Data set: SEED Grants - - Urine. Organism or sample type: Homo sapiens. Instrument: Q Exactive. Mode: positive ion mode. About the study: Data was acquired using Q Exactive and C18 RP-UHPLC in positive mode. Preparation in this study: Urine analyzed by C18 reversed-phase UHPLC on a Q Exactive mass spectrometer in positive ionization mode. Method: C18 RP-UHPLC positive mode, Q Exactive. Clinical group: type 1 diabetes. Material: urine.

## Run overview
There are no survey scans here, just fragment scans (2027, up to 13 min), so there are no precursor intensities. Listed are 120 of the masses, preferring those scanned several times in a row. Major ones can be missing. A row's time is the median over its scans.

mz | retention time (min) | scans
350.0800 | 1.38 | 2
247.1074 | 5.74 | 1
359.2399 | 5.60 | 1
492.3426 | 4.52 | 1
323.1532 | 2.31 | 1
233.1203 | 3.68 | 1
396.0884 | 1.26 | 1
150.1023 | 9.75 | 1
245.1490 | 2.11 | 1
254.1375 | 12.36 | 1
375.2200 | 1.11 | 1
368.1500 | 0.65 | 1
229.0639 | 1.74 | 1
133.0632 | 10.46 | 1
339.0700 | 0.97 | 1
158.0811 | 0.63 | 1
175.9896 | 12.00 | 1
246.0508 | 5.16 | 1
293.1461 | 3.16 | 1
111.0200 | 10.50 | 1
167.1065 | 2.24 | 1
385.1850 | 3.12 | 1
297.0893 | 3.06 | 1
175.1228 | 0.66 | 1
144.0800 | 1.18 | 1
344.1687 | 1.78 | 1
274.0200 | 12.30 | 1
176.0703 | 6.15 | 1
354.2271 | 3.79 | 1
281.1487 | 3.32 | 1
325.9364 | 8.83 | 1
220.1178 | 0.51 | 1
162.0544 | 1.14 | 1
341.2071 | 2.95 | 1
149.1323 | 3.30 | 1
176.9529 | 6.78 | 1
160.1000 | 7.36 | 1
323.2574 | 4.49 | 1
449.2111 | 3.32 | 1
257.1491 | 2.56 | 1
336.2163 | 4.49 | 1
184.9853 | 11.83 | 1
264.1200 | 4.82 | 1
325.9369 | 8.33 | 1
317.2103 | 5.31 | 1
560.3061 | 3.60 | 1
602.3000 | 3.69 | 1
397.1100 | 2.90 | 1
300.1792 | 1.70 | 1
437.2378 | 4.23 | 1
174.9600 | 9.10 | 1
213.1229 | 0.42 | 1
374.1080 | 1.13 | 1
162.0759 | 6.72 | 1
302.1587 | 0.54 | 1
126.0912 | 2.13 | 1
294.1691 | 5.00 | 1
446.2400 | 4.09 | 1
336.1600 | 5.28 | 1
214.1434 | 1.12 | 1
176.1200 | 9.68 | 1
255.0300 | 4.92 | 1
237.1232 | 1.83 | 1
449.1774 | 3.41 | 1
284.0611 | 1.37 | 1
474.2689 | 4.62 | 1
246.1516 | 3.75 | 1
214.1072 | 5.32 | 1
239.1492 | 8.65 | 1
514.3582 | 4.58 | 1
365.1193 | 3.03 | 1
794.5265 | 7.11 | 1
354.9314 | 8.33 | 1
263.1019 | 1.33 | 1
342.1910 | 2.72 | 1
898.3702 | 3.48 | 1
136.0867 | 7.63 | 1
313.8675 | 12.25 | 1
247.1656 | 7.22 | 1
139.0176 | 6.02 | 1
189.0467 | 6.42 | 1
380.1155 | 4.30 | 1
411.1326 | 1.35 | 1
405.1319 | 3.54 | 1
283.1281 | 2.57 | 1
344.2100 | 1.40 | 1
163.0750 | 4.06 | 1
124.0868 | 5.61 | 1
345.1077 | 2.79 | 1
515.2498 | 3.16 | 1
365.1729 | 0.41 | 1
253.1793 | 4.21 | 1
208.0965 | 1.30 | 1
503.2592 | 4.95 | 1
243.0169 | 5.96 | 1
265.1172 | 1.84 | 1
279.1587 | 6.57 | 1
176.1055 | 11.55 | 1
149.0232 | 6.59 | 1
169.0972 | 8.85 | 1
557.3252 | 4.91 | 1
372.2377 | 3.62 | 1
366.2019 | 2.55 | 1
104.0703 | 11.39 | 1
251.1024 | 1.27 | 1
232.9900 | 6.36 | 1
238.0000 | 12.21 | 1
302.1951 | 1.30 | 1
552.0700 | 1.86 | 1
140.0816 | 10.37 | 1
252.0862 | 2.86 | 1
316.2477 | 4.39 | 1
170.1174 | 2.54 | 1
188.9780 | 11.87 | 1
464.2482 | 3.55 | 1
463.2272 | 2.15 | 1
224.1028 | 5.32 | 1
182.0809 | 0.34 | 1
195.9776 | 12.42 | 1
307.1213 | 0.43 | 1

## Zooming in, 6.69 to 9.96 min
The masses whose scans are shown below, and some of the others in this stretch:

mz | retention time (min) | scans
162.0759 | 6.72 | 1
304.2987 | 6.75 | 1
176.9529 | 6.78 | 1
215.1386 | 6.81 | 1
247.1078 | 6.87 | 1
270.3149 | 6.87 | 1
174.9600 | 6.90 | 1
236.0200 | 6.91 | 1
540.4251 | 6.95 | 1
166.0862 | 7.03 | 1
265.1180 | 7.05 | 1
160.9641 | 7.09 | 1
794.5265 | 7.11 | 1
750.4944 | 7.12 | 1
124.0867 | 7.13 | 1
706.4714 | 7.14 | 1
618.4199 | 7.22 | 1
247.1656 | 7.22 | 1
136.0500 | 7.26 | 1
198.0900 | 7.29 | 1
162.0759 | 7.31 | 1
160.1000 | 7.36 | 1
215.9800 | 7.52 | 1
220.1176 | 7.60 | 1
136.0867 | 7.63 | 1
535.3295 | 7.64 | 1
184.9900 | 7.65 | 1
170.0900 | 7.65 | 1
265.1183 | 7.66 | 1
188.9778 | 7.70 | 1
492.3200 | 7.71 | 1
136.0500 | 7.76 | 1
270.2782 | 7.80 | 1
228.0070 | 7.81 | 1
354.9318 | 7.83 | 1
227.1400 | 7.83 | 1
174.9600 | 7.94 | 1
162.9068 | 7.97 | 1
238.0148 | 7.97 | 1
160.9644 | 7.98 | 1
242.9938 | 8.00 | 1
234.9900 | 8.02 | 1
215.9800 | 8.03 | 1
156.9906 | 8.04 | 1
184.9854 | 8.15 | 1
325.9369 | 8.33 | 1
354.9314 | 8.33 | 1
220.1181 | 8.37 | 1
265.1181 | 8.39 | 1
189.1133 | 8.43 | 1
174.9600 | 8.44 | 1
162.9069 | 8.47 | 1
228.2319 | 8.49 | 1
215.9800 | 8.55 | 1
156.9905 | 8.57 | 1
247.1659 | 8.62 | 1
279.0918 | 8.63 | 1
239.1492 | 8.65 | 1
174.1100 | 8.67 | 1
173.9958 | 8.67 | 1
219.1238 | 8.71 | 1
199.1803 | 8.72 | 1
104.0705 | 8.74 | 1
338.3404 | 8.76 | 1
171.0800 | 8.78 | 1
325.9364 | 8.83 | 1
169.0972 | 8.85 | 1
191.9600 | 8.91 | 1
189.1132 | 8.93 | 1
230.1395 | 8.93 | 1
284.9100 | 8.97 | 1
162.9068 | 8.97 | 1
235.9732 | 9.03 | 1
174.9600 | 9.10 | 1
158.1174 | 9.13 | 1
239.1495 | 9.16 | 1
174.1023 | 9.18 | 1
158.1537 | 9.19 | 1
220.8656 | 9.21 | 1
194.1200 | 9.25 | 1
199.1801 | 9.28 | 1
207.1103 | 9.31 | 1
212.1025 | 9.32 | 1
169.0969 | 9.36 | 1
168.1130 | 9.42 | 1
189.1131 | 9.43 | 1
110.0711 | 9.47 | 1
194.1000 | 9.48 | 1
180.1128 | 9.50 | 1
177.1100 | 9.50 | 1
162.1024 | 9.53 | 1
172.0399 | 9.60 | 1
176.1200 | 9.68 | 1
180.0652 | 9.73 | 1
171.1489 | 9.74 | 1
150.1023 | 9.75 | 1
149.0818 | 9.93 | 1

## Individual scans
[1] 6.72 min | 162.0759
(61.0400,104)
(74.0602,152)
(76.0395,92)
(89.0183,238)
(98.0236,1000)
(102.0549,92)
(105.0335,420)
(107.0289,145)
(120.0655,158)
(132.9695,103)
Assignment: C6H12NO4+; most likely C6H11NO4 as [M+H]+. No structure assigned. Estimated probability 0.97.
Peaks:
  74.0602: C3H8NO+ (loss of C3H4O3)
  76.0395: C2H6NO2+ (loss of C4H6O2)
  98.0236: C4H4NO2+
  102.0549: C4H8NO2+ (loss of C2H4O2)
  120.0655: C4H10NO3+ (loss of C2H2O)
Chance of each structure for C6H11NO4 [M+H]+:
  N-acetyl-threonine, CC(=O)NC(C(=O)O)C(C)O: 0.06
  3-hydroxybutyroyl glycine, CC(O)CC(=O)NCC(=O)O: 0.04
  not listed: 0.90

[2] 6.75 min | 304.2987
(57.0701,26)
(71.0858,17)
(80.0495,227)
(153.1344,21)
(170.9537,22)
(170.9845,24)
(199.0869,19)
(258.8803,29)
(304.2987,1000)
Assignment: Cetylpyridinium, CCCCCCCCCCCCCCCC[n+]1ccccc1 or a close isomer (C21H38N, [M]+). Estimated probability 0.94. Likely class: Pyridines and derivatives.
Peaks:
  57.0701: C4H9+
  71.0858: C5H11+
  80.0495: C5H6N+
  304.2987: C21H38N+ (precursor)

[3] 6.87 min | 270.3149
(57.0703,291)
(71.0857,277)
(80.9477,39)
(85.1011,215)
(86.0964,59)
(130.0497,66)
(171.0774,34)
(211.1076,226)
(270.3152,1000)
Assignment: Composition C18H40N+; not identified further. Estimated probability 1.00. Likely class: Organonitrogen compounds.
Peaks:
  57.0703: C4H9+
  71.0857: C5H11+ (loss of C13H29N)
  85.1011: C6H13+ (loss of C12H27N)
  86.0964: C5H12N+ (loss of C13H28)
  270.3152: C18H40N+ (precursor)

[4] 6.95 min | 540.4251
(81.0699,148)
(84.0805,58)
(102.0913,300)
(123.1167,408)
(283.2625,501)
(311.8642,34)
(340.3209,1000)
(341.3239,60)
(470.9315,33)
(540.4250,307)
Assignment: Composition C31H58NO6+; not identified further. Estimated probability 0.99. Likely class: Fatty Acyls.
Peaks:
  81.0699: C6H9+
  84.0805: C5H10N+
  102.0913: C5H12NO+
  123.1167: C9H15+
  283.2625: C18H35O2+
  340.3209: C21H42NO2+
  540.4250: C31H58NO6+ (precursor)

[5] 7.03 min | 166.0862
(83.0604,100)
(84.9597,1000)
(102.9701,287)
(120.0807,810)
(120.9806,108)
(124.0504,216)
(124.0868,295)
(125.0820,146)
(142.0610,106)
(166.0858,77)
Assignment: [M+H]+ of C9H11NO2, probably Phenylalanine, NC(Cc1ccccc1)C(=O)O.

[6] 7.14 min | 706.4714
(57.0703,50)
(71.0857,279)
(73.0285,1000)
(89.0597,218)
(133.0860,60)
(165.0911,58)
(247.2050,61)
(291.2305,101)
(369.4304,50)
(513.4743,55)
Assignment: C36H68NO12+; most likely C36H64O12 as [M+NH4]+. No structure assigned. Estimated probability 0.91.
Peaks:
  57.0703: C4H9+
  71.0857: C5H11+
  73.0285: C3H5O2+
  89.0597: C4H9O2+
  133.0860: C6H13O3+
  165.0911: C10H13O2+
  247.2050: C17H27O+
  291.2305: C19H31O2+
Chance of each structure for C36H64O12 [M+NH4]+:
  CCCCCCCCCc1ccc(OCCOCCOCCOCCOCCOCCOCCOCCOCCOCCOC=O)cc1 (in silico): 0.15
  CCCCCCCCCc1ccc(OCCOCCOCCOCCOCCOCCOCCOCCOCCOCC(=O)OC)cc1: 0.08
  CCCCCCCCCc1ccc(OCCOCCOCCOCCOCCOCCOCCOCCOCCOCCC(=O)O)cc1: 0.07
  not listed: 0.70

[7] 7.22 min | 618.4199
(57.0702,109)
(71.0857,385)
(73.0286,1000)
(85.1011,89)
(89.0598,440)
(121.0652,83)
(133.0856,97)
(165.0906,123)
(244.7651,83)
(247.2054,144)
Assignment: C32H60NO10+; most likely C32H56O10 as [M+NH4]+. No structure assigned. Estimated probability 0.84.
Peaks:
  57.0702: C4H9+
  71.0857: C5H11+
  73.0286: C3H5O2+
  85.1011: C6H13+
  89.0598: C4H9O2+
  121.0652: C8H9O+
  133.0856: C6H13O3+
  165.0906: C10H13O2+
  247.2054: C17H27O+
Chance of each structure for C32H56O10 [M+NH4]+:
  CCCCCCCCCc1ccc(OCCOCCOCCOCCOCCOCCOCCOCCOC=O)cc1 (in silico): 0.16
  CCCCCCCCCc1ccc(OCCOCCOCCOCCOCCOCCOCCOCCC(=O)O)cc1: 0.12
  CCCCCCCCCc1ccc(OCCOCCOCCOCCOCCOCCOCCOCC(=O)OC)cc1: 0.05
  not listed: 0.67

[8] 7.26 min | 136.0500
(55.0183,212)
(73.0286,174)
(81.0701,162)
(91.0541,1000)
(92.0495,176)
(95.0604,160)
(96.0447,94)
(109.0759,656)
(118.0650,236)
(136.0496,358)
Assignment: Low-mass fragments fit 92.0495 C6H6N+, 91.0541 C7H7+, 81.0701 C6H9+, 73.0286 C3H5O2+, 55.0183 C3H3O+. Possible markers: 91.0541 (benzyl or tropylium). Formula: undetermined. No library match.

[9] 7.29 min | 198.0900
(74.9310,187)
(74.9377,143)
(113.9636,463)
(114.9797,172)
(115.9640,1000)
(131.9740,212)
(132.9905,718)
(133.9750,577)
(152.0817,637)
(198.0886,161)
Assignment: Formula: undetermined. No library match.

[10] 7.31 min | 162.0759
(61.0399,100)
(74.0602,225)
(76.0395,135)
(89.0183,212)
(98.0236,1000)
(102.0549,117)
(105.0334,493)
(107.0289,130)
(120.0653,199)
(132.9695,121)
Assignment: C6H12NO4+; most likely C6H11NO4 as [M+H]+. No structure assigned. Estimated probability 0.97.
Peaks:
  74.0602: C3H8NO+ (loss of C3H4O3)
  76.0395: C2H6NO2+ (loss of C4H6O2)
  98.0236: C4H4NO2+
  102.0549: C4H8NO2+ (loss of C2H4O2)
  120.0653: C4H10NO3+ (loss of C2H2O)
Chance of each structure for C6H11NO4 [M+H]+:
  N-acetyl-threonine, CC(=O)NC(C(=O)O)C(C)O: 0.06
  3-hydroxybutyroyl glycine, CC(O)CC(=O)NCC(=O)O: 0.04
  not listed: 0.90

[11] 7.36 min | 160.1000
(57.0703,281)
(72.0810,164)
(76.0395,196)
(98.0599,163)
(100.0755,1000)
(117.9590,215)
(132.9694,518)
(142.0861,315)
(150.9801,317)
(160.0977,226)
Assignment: Formula: undetermined. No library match.

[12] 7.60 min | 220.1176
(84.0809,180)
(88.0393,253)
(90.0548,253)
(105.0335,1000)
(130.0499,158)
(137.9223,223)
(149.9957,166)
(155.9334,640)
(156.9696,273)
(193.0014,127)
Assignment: C9H18NO5+; most likely C9H17NO5 as [M+H]+. No structure assigned. Estimated probability 0.92.
Peaks:
  84.0809: C5H10N+ (loss of C4H8O5)
  88.0393: C3H6NO2+ (loss of C6H12O3)
  90.0548: C3H8NO2+ (loss of C6H10O3)
  105.0335: C7H5O+
  130.0499: C5H8NO3+ (loss of C4H10O2)
Chance of each structure for C9H17NO5 [M+H]+:
  pantothenic acid, CC(C)(CO)C(O)C(=O)NCCC(=O)O: 0.08
  2-[(2,4-dihydroxy-3,3-dimethylbutanoyl)amino]propanoic acid, CC(NC(=O)C(O)C(C)(C)CO)C(=O)O: 0.05
  not listed: 0.87

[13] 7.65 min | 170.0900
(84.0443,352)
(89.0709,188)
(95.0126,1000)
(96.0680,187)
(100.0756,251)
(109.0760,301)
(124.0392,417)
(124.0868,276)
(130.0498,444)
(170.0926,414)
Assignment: C7H12N3O2+; most likely C7H11N3O2 as [M+H]+. No structure assigned. Estimated probability 0.87.
Peaks:
  84.0443: C4H6NO+ (loss of C3H6N2O)
  89.0709: C3H9N2O+ (loss of C4H3NO)
  95.0126: C5H3O2+ (loss of C2H9N3)
  100.0756: C5H10NO+ (loss of C2H2N2O)
  109.0760: C6H9N2+ (loss of CH3NO2)
  124.0392: C6H6NO2+ (loss of CH6N2)
  124.0868: C6H10N3+ (loss of CH2O2)
  170.0926: C7H12N3O2+ (precursor)

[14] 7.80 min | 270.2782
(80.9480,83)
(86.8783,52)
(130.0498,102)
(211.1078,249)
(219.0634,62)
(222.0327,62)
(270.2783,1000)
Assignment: Composition C17H36NO+; not identified further. A better scan would help confirm this.

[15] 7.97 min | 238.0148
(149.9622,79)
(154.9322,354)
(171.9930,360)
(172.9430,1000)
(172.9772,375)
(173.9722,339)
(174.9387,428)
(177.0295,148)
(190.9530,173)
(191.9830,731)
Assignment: Likely inorganic or metal-containing ion. Estimated probability 0.80.

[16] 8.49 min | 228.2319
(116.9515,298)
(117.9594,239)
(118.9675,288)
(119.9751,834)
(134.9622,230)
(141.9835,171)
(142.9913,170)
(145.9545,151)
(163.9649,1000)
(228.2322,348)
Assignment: Likely inorganic or metal-containing ion. Estimated probability 0.80.

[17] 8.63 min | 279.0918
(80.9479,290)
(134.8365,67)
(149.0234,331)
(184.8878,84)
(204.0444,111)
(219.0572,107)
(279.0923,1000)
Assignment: Composition C18H16OP+; not identified further.

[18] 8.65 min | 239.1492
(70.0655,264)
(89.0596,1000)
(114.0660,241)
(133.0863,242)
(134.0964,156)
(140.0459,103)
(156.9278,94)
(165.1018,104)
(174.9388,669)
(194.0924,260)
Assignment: Neutral losses: C2H7N to 194.0924. Low-mass fragments fit 134.0964 C9H12N+, 133.0863 C6H13O3+, 114.0660 C4H8N3O+, 89.0596 C4H9O2+, 70.0655 C4H8N+. Possible markers: 133.0863 (polyethylene glycol unit), 89.0596 (polyethylene glycol unit), 70.0655 (proline immonium). Formula: undetermined. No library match.

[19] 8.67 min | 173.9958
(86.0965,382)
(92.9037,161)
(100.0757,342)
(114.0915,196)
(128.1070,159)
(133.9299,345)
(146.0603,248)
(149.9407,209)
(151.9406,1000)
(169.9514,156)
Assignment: Formula: undetermined. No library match.

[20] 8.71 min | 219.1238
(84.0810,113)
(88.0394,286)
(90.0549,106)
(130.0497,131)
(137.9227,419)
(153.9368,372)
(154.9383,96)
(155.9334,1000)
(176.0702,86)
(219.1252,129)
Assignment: Low-mass fragments fit 84.0810 C5H10N+. Formula: undetermined. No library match.

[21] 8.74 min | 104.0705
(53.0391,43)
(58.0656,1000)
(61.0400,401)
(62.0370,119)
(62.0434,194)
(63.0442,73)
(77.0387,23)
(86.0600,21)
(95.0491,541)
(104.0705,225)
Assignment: C4H10NO2+; most likely C4H9NO2 as [M+H]+. No structure assigned.

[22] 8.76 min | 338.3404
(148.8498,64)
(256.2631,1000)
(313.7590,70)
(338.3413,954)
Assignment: Composition C22H44NO+; not identified further. Estimated probability 0.96.
Peaks:
  256.2631: C16H34NO+ (loss of C6H10)
  338.3413: C22H44NO+ (precursor)
Chance of each structure for C22H43NO [M+H]+:
  N-cyclohexylhexadecanamide, CCCCCCCCCCCCCCCC(=O)NC1CCCCC1: 0.24
  not listed: 0.76

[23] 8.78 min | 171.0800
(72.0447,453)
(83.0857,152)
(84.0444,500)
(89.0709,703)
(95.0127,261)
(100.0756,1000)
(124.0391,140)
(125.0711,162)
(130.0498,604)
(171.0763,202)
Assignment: Low-mass fragments fit 83.0857 C6H11+. Formula: undetermined. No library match.

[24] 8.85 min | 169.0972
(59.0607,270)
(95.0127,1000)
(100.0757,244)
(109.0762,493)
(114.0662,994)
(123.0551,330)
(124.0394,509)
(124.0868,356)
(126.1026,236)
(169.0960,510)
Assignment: C8H13N2O2+; most likely C8H12N2O2 as [M+H]+. No structure assigned. Estimated probability 0.94.
Peaks:
  59.0607: C2H7N2+ (loss of C6H6O2)
  95.0127: C5H3O2+ (loss of C3H10N2)
  100.0757: C5H10NO+ (loss of C3H3NO)
  109.0762: C6H9N2+ (loss of C2H4O2)
  123.0551: C6H7N2O+ (loss of C2H6O)
  124.0394: C6H6NO2+ (loss of C2H7N)
  169.0960: C8H13N2O2+ (precursor)
Chance of each structure for C8H12N2O2 [M+H]+:
  N-(3-aminopropyl)furan-2-carboxamide, NCCCNC(=O)c1ccco1: 0.49
  not listed: 0.51

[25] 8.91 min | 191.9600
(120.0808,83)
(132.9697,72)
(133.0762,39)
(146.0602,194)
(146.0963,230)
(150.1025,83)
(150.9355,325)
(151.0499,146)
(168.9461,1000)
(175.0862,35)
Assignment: Formula: undetermined. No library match.

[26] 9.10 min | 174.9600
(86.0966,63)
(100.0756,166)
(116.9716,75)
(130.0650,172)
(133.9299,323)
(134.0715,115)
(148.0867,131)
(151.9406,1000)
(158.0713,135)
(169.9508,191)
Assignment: Likely inorganic or metal-containing ion. A better scan would help confirm this. Estimated probability 0.73.

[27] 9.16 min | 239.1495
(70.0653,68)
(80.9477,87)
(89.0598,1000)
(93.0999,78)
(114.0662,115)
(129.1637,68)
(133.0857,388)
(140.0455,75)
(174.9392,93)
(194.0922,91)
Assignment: Tentatively pentaethylene glycol, OCCOCCOCCOCCOCCO (C10H22O6, [M+H]+). A better scan would help confirm this. Estimated probability 0.68.
Peaks:
  89.0598: C4H9O2+ (loss of C6H14O4)
  133.0857: C6H13O3+ (loss of C4H10O3)
Chance of each structure for C10H22O6 [M+H]+:
  pentaethylene glycol, OCCOCCOCCOCCOCCO: 0.68
  not listed: 0.32

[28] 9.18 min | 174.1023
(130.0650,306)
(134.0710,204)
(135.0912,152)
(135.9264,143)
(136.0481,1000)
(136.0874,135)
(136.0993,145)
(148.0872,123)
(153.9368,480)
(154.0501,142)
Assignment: Best ion formula, uncertain: C10H12N3+. The call may need more than this one scan. Much of the strong signal is not assigned to this ion.

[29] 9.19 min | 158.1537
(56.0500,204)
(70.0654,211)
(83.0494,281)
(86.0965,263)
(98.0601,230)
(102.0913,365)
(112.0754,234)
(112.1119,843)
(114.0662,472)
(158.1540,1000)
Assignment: C9H20NO+; most likely C9H19NO as [M+H]+. No structure assigned. Estimated probability 0.90.
Peaks:
  56.0500: C3H6N+ (loss of C6H14O)
  70.0654: C4H8N+ (loss of C5H12O)
  83.0494: C5H7O+
  86.0965: C5H12N+ (loss of C4H8O)
  102.0913: C5H12NO+ (loss of C4H8)
  112.1119: C7H14N+ (loss of C2H6O)
  158.1540: C9H20NO+ (precursor)

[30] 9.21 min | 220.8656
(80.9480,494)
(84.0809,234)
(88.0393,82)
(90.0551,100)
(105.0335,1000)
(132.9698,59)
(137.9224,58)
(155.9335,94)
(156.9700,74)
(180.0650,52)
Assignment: Formula: undetermined. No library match.

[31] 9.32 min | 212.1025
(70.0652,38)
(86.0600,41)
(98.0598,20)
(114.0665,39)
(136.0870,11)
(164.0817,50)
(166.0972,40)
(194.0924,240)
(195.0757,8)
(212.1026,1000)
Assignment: C9H14N3O3+; most likely C9H13N3O3 as [M+H]+. No structure assigned. Estimated probability 0.90.
Peaks:
  70.0652: C4H8N+ (loss of C5H6N2O3)
  86.0600: C4H8NO+ (loss of C5H6N2O2)
  98.0598: C5H8NO+ (loss of C4H6N2O2)
  114.0665: C4H8N3O+ (loss of C5H6O2)
  136.0870: C7H10N3+ (loss of C2H4O3)
  164.0817: C8H10N3O+ (loss of CH4O2)
  166.0972: C8H12N3O+ (loss of CH2O2)
  194.0924: C9H12N3O2+ (loss of H2O)
  212.1026: C9H14N3O3+ (precursor)

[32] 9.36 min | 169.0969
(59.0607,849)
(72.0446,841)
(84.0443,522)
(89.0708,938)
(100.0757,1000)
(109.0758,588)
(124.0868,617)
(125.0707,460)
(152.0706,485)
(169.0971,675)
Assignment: C8H13N2O2+; most likely C8H12N2O2 as [M+H]+. No structure assigned. Estimated probability 0.79.
Peaks:
  59.0607: C2H7N2+ (loss of C6H6O2)
  72.0446: C3H6NO+ (loss of C5H7NO)
  84.0443: C4H6NO+ (loss of C4H7NO)
  89.0708: C3H9N2O+ (loss of C5H4O)
  100.0757: C5H10NO+ (loss of C3H3NO)
  109.0758: C6H9N2+ (loss of C2H4O2)
  125.0707: C6H9N2O+ (loss of C2H4O)
  152.0706: C8H10NO2+ (loss of NH3)
  169.0971: C8H13N2O2+ (precursor)
Chance of each structure for C8H12N2O2 [M+H]+:
  N-(3-aminopropyl)furan-2-carboxamide, NCCCNC(=O)c1ccco1: 0.26
  not listed: 0.74

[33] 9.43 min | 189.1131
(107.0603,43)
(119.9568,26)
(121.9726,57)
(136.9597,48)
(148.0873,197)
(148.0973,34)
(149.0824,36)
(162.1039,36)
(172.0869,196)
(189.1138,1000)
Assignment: Composition C10H13N4+; not identified further. Estimated probability 1.00.
Peaks:
  107.0603: C6H7N2+ (loss of C4H6N2)
  148.0873: C8H10N3+ (loss of C2H3N)
  149.0824: C7H9N4+ (loss of C3H4)
  172.0869: C10H10N3+ (loss of NH3)
  189.1138: C10H13N4+ (precursor)

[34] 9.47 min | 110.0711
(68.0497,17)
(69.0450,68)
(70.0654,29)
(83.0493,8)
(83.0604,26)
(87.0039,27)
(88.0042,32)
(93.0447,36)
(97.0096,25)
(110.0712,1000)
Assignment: Composition C5H8N3+; not identified further. Estimated probability 1.00.
Peaks:
  68.0497: C4H6N+ (loss of CH2N2)
  69.0450: C3H5N2+ (loss of C2H3N)
  70.0654: C4H8N+ (loss of CN2)
  83.0604: C4H7N2+ (loss of HCN)
  93.0447: C5H5N2+ (loss of NH3)
  110.0712: C5H8N3+ (precursor)

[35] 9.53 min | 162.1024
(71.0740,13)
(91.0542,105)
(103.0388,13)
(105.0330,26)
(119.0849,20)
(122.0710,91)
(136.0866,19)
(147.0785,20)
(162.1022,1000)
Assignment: Composition C9H12N3+; not identified further. Estimated probability 0.98.
Peaks:
  91.0542: C7H7+ (loss of C2H5N3)
  122.0710: C6H8N3+ (loss of C3H4)
  136.0866: C7H10N3+ (loss of C2H2)
  147.0785: C8H9N3+•
  162.1022: C9H12N3+ (precursor)

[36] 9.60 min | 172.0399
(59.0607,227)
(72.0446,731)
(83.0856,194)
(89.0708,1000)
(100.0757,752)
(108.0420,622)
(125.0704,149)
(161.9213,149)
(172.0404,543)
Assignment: Formula: undetermined. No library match.

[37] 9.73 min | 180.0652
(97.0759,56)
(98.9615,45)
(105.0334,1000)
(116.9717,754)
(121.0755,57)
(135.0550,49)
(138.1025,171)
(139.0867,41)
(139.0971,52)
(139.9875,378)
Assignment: Composition C9H10NO3+; not identified further.

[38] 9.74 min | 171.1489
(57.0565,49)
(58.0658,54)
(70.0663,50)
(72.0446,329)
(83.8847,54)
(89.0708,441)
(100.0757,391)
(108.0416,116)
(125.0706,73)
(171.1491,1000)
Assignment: C9H19N2O+; most likely C9H18N2O as [M+H]+. No structure assigned. Estimated probability 0.92.
Peaks:
  58.0658: C3H8N+ (loss of C6H11NO)
  72.0446: C3H6NO+ (loss of C6H13N)
  89.0708: C3H9N2O+ (loss of C6H10)
  100.0757: C5H10NO+ (loss of C4H9N)
  171.1491: C9H19N2O+ (precursor)
Chance of each structure for C9H18N2O [M+H]+:
  3-Cyclohexyl-1,1-dimethylurea, CN(C)C(=O)NC1CCCCC1: 0.08
  N-(3-pyrrolidin-1-ylpropyl)acetamide, CC(=O)NCCCN1CCCC1 (in silico): 0.05
  not listed: 0.87

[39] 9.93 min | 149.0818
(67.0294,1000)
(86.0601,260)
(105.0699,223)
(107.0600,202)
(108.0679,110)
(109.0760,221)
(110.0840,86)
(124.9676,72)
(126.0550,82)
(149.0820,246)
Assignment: Composition C7H9N4+; not identified further. Estimated probability 1.00.
Peaks:
  67.0294: C3H3N2+ (loss of C4H6N2)
  107.0600: C6H7N2+ (loss of CH2N2)
  108.0679: C6H8N2+•
  109.0760: C6H9N2+ (loss of CN2)
  149.0820: C7H9N4+ (precursor)
Chance of each structure for C7H8N4 [M+H]+:
  (2,6-dimethylpyrimidin-4-yl)cyanamide, Cc1cc(NC#N)nc(C)n1: 0.44
  (4,6-Dimethylpyrimidin-2-yl)cyanamide, Cc1cc(C)nc(NC#N)n1: 0.12
  5,7-dimethyl-[1,2,4]triazolo[1,5-a]pyrimidine, Cc1cc(C)n2ncnc2n1: 0.09
  not listed: 0.35

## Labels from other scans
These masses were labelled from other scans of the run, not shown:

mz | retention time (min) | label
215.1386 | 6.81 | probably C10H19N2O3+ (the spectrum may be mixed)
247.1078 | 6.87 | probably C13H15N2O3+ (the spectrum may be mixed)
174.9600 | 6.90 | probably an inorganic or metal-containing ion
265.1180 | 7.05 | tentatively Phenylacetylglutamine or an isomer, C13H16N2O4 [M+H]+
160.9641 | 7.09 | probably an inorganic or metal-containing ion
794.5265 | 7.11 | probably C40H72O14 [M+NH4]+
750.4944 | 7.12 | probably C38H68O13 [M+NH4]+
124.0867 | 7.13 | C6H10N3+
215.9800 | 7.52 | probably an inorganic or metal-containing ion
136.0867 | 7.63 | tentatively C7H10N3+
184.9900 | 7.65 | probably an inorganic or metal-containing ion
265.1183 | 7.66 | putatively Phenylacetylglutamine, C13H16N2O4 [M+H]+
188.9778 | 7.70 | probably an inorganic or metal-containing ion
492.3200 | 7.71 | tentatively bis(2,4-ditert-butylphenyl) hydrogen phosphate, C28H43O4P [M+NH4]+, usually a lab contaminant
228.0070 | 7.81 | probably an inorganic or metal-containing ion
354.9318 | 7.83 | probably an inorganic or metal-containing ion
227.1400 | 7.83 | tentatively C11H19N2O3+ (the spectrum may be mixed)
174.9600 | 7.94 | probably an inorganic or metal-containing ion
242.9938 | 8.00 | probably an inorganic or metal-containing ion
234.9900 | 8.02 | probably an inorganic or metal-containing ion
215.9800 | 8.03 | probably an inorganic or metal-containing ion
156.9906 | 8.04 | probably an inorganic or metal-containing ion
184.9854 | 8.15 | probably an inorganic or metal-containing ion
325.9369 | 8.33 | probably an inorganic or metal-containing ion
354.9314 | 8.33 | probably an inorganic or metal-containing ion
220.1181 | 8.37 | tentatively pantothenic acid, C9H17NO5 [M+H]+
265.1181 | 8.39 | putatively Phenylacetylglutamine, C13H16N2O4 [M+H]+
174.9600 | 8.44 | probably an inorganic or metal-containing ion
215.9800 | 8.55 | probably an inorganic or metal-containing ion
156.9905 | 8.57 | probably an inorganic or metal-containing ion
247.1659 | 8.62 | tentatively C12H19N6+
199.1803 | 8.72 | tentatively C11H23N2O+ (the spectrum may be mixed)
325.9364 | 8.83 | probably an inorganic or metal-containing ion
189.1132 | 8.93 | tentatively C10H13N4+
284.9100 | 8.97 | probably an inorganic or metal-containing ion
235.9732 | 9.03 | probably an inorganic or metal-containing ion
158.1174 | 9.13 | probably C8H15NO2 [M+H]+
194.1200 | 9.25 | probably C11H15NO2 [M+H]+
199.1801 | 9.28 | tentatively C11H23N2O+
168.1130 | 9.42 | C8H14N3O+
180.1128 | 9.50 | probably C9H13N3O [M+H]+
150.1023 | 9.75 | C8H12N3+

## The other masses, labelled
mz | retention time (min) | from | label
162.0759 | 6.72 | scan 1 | probably C6H11NO4 [M+H]+
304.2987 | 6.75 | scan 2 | Cetylpyridinium or an isomer, C21H38N [M]+, usually a lab contaminant
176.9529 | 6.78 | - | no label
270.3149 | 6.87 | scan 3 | C18H40N+
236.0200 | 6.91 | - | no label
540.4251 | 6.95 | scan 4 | C31H58NO6+
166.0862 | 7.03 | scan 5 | likely Phenylalanine, C9H11NO2 [M+H]+
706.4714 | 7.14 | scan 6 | probably C36H64O12 [M+NH4]+
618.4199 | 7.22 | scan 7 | probably C32H56O10 [M+NH4]+
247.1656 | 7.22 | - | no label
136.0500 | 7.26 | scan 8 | no label
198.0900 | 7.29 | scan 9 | no label
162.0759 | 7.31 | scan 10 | probably C6H11NO4 [M+H]+
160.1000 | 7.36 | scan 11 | no label
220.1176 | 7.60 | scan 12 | probably C9H17NO5 [M+H]+
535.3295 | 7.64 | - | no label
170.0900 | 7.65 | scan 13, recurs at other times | probably C7H11N3O2 [M+H]+ (perhaps background, or a peak's tail)
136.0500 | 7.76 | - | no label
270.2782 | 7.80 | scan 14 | probably C17H36NO+
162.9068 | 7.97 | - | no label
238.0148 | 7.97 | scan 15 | probably an inorganic or metal-containing ion
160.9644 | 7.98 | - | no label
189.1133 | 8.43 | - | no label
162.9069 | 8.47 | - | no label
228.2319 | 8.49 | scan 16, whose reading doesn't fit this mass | no label
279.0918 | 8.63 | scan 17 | probably C18H16OP+
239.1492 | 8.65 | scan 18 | no label
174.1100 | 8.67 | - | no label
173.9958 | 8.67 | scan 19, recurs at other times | no label (perhaps background, or a peak's tail)
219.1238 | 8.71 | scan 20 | no label
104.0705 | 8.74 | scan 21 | probably C4H9NO2 [M+H]+
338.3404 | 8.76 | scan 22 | C22H44NO+
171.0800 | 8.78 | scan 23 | no label
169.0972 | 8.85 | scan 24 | probably C8H12N2O2 [M+H]+
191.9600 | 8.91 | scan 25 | no label
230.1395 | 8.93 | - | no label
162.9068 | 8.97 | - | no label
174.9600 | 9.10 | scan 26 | probably an inorganic or metal-containing ion
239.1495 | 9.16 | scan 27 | tentatively pentaethylene glycol, C10H22O6 [M+H]+, usually a lab contaminant
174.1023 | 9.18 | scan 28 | tentatively C10H12N3+ (the spectrum may be mixed)
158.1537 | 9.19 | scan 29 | probably C9H19NO [M+H]+
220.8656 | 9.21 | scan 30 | no label
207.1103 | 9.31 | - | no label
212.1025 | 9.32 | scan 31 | probably C9H13N3O3 [M+H]+
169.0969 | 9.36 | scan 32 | probably C8H12N2O2 [M+H]+
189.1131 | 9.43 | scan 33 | C10H13N4+
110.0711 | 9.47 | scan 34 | C5H8N3+
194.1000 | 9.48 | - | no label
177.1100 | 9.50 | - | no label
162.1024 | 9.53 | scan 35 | C9H12N3+
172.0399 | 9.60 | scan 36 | no label
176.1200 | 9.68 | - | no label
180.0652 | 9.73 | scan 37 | probably C9H10NO3+
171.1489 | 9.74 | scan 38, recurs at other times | probably C9H18N2O [M+H]+ (perhaps background, or a peak's tail)
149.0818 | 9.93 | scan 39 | C7H9N4+